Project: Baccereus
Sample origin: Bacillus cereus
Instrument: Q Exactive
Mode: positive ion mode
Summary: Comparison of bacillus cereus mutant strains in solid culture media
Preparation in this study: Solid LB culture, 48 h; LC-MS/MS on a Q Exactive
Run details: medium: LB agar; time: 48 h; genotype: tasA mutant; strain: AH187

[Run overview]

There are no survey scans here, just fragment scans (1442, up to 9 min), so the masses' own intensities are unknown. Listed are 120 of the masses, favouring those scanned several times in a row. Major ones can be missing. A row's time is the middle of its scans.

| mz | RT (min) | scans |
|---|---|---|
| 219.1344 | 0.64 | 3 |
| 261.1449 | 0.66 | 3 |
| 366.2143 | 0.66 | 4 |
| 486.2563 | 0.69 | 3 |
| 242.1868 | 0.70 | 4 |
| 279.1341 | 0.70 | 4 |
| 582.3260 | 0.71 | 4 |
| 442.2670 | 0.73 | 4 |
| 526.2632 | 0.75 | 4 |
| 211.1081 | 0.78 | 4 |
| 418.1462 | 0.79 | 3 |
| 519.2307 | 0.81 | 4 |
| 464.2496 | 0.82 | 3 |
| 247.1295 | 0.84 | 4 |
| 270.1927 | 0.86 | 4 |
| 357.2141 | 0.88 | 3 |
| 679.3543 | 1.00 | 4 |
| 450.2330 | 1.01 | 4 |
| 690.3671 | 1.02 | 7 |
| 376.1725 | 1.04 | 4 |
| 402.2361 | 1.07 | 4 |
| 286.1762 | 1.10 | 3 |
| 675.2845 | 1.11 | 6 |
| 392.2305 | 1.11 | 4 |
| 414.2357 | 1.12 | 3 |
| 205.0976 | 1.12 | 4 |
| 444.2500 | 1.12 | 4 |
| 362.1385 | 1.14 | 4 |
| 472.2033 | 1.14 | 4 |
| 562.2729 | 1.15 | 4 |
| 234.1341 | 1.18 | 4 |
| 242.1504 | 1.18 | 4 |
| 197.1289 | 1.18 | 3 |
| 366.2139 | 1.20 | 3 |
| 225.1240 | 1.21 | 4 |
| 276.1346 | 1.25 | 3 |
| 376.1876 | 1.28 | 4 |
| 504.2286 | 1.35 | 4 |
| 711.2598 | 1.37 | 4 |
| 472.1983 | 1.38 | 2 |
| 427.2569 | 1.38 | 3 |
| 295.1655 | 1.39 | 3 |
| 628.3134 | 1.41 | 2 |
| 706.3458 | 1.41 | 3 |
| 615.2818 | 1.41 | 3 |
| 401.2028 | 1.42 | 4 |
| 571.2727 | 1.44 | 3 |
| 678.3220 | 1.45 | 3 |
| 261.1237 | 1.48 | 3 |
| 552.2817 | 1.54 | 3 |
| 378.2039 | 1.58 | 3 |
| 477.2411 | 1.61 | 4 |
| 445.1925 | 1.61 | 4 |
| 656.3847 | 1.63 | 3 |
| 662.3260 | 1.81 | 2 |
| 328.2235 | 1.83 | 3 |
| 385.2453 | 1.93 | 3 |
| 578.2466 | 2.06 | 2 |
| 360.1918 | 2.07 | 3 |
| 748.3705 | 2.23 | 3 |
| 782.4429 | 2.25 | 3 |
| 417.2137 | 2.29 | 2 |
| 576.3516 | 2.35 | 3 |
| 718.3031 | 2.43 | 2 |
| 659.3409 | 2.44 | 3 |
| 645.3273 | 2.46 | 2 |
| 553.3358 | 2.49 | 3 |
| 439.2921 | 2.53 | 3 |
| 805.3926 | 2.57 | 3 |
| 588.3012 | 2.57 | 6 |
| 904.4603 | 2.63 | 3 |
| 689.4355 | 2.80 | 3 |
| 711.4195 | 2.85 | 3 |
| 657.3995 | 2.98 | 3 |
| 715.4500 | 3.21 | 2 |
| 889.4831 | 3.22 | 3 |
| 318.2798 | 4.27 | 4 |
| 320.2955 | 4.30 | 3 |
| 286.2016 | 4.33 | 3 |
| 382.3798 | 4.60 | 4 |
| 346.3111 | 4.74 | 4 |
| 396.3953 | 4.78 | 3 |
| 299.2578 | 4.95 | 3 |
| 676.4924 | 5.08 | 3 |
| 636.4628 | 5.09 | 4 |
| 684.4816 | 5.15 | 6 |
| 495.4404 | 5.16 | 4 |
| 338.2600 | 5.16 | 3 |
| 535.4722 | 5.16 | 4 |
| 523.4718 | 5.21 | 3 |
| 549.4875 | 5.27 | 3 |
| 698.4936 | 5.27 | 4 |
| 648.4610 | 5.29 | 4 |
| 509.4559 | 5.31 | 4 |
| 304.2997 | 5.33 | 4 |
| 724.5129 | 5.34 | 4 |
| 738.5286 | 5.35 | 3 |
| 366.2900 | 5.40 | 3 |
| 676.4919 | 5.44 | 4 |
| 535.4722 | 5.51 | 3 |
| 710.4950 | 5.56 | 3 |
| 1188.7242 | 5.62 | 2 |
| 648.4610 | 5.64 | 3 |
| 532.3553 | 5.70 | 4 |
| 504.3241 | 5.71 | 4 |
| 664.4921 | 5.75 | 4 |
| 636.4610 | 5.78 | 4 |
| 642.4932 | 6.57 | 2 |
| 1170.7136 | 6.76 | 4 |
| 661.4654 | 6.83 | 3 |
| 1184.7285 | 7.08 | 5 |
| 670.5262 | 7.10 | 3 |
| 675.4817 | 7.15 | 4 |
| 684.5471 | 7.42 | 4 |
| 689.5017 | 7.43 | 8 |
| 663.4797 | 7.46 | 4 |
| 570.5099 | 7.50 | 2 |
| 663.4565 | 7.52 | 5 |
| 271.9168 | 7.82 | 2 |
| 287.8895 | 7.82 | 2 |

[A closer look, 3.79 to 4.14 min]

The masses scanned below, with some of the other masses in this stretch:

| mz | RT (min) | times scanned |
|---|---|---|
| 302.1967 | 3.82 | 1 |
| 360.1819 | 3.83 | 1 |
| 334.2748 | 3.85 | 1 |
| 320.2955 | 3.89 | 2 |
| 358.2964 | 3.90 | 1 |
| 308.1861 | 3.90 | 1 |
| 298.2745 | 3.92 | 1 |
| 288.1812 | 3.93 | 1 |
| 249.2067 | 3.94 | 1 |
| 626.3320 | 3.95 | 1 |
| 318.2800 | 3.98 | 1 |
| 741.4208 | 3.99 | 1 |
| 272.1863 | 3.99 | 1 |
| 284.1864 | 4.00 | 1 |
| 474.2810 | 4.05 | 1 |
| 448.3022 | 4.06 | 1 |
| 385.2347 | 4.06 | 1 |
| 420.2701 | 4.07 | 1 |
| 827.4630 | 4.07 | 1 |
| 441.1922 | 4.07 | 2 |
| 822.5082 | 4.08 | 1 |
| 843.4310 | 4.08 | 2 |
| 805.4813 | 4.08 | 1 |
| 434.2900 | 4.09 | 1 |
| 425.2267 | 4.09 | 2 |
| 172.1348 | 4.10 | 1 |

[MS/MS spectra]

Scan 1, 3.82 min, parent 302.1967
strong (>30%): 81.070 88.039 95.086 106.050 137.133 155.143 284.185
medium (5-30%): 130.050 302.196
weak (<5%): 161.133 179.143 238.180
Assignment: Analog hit: Ser-C10:0 | CCCCCCCCCC(=O)NC(CO)C(=O)O | [M+H]+ | delta +42.0106 | +C2H2O. That gives C15H27NO5 ([M+H]+). The scaffold is a hypothesis.

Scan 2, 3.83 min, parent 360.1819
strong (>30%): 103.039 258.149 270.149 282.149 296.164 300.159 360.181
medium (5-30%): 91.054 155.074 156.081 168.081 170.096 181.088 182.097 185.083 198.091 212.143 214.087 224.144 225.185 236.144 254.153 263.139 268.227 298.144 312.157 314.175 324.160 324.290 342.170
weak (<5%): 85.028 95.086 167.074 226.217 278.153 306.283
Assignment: Likely formula C20H25NO5 ([M+H]+, ion C20H26NO5+). Confidence 0.97.

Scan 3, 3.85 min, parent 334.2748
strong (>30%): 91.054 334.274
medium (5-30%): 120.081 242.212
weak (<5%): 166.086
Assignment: Likely formula C21H36NO2 ([M]+, ion C21H36NO2+). Confidence 0.93.
Structure candidates for C21H36NO2 [M]+, most likely first: C[N+](C)(CCCCCCCCCCCC(=O)O)Cc1ccccc1 (in silico): 0.23; something else: 0.77

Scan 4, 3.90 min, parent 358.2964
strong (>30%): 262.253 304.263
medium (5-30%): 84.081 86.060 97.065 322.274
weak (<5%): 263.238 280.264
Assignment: Composition C20H40NO4+; not identified further. Confidence 0.99.

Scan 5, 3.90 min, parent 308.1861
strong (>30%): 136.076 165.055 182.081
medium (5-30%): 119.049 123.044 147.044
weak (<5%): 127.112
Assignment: Level 2: Tyr-C8:0 | C17H25NO4 | [M+H]+ | CCCCCCCC(=O)NC(Cc1ccc(O)cc1)C(=O)O

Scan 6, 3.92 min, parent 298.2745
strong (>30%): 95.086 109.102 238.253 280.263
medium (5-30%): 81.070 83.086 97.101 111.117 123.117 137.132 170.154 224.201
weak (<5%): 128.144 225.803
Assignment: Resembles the [M+H]+ spectrum of N-(10-hydroxy-10-methylundecyl)acetamide (CC(=O)NCCCCCCCCCC(C)(C)O, m/z 244.2271); the precursor differs by +C4H6. Formula C18H35NO2, [M+H]+. The scaffold is a hypothesis.

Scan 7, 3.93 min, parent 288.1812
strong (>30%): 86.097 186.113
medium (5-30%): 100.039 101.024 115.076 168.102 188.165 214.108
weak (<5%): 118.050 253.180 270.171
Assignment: Likely formula C14H25NO5 ([M+H]+, ion C14H26NO5+). Confidence 0.99. Likely class: Carboxylic acids and derivatives.

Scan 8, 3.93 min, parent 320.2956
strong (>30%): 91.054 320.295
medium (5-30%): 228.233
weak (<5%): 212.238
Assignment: Composition C21H38NO+; not identified further. Confidence 1.00. Likely class: Benzene and substituted derivatives.
Structure candidates for C21H38NO [M]+, most likely first: benzyl-(2-hydroxydodecyl)-dimethylazanium, CCCCCCCCCCC(O)C[N+](C)(C)Cc1ccccc1: 0.18; benzyl-(12-hydroxydodecyl)-dimethylazanium, C[N+](C)(CCCCCCCCCCCCO)Cc1ccccc1: 0.12; benzyl-(11-hydroxydodecyl)-dimethylazanium, CC(O)CCCCCCCCCC[N+](C)(C)Cc1ccccc1: 0.05; something else: 0.65

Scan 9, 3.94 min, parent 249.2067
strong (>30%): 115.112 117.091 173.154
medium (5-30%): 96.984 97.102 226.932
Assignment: Likely formula C13H28O4 ([M+H]+, ion C13H29O4+). Confidence 0.99. Likely class: Organooxygen compounds.

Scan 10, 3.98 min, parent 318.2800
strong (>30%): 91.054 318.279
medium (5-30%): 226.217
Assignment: Likely formula C21H36NO ([M]+, ion C21H36NO+). Confidence 0.93. Likely class: Benzene and substituted derivatives.
Structure candidates for C21H36NO [M]+, most likely first: CC(=O)CCCCCCCCCC[N+](C)(C)Cc1ccccc1 (in silico): 0.23; something else: 0.77

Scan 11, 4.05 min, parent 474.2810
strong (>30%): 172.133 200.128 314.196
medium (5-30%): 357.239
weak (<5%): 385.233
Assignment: Ion formula probably C22H40N3O8+. Confidence 0.65.

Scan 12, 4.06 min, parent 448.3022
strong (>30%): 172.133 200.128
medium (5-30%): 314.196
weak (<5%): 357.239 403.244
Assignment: Likely formula C21H38N2O7 ([M+NH4]+, ion C21H42N3O7+). Confidence 0.90.

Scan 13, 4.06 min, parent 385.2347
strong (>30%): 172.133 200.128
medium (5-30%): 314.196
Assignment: Likely formula C19H32N2O6 ([M+H]+, ion C19H33N2O6+). Confidence 0.78. Likely class: Peptidomimetics.

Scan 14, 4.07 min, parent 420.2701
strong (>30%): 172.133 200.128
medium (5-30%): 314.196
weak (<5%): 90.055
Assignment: Likely formula C19H34N2O7 ([M+NH4]+, ion C19H38N3O7+). Confidence 0.77.
Structure candidates for C19H34N2O7 [M+NH4]+, most likely first: CC(C)CC(OC(=O)C(NC(=O)C(O)C(C)C)C(C)C)C(=O)NC(C)C(=O)O: 0.27; something else: 0.73

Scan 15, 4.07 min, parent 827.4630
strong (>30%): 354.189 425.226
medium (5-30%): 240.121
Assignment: Elutes with scan 14, and the two masses fit one molecule, C19H34N2O7, as [M+NH4]+ there and [2M+Na]+ here. That would make the ion C38H68N4NaO14+.

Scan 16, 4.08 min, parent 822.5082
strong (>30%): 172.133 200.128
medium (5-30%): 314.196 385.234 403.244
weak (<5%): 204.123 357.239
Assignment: Comes out with scan 14, and the two masses fit one molecule, C19H34N2O7, as [M+NH4]+ there and [2M+NH4]+ here. That would make the ion C38H72N5O14+.

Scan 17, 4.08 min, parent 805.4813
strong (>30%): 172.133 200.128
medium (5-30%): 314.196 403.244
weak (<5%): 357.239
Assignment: Comes out with scan 14, and the two masses fit one molecule, C19H34N2O7, as [M+NH4]+ there and [2M+H]+ here. The ion is then C38H69N4O14+.
Structure candidates for C19H34N2O7 [2M+H]+, most likely first: CC(C)CC(OC(=O)C(NC(=O)C(O)C(C)C)C(C)C)C(=O)NC(C)C(=O)O: 0.19; something else: 0.81

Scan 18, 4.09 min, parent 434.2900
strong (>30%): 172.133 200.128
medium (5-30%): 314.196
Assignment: Fragments with one fitting formula: 172.133 C9H18NO2+. Candidate ion formulas, none certain: C25H40NO5+ 0.82.

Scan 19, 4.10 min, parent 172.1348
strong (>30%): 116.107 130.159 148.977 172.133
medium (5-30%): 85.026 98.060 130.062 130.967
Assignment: Fragments with one fitting formula: 116.107 C6H14NO+.

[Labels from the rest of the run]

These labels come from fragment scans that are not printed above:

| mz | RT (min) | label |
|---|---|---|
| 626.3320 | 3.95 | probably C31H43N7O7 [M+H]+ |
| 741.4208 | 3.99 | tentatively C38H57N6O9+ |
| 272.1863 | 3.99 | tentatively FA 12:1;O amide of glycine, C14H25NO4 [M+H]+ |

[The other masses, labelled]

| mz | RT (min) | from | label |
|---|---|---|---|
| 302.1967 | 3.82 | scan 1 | probably C15H27NO5 [M+H]+ |
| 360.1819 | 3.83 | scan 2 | probably C20H25NO5 [M+H]+ |
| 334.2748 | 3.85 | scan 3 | probably C21H36NO2 [M]+ |
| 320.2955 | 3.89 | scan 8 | C21H38NO+ |
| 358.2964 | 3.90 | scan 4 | C20H40NO4+ |
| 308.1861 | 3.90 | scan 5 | putatively Tyr-C8:0, C17H25NO4 [M+H]+ |
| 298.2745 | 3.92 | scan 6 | probably C18H35NO2 [M+H]+ |
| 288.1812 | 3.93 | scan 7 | probably C14H25NO5 [M+H]+ |
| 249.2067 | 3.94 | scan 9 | probably C13H28O4 [M+H]+ |
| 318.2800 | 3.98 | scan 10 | probably C21H36NO [M]+ |
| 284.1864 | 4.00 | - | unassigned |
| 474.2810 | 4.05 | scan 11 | tentatively C22H40N3O8+ |
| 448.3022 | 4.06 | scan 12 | probably C21H38N2O7 [M+NH4]+ |
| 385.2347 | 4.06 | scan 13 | probably C19H32N2O6 [M+H]+ |
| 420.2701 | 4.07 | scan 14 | probably C19H34N2O7 [M+NH4]+ |
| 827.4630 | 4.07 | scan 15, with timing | probably [2M+Na]+ of the molecule that gives 420.2701 (C19H34N2O7) |
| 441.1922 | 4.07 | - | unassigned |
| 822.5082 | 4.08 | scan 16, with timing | probably [2M+NH4]+ of the molecule that gives 420.2701 (C19H34N2O7) |
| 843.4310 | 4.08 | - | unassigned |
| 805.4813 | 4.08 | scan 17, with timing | probably [2M+H]+ of the molecule that gives 420.2701 (C19H34N2O7) |
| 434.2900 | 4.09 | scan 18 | unassigned |
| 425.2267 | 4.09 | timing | probably [M+Na]+ of the molecule that gives 420.2701 (C19H34N2O7) |
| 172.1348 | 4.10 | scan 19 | unassigned |

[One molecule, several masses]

- At 4.07 min, 5 masses probably come from one molecule, C19H34N2O7: 420.2701 [M+NH4]+, 425.2267 [M+Na]+, 805.4813 [2M+H]+, 827.4630 [2M+Na]+ and 822.5082 [2M+NH4]+.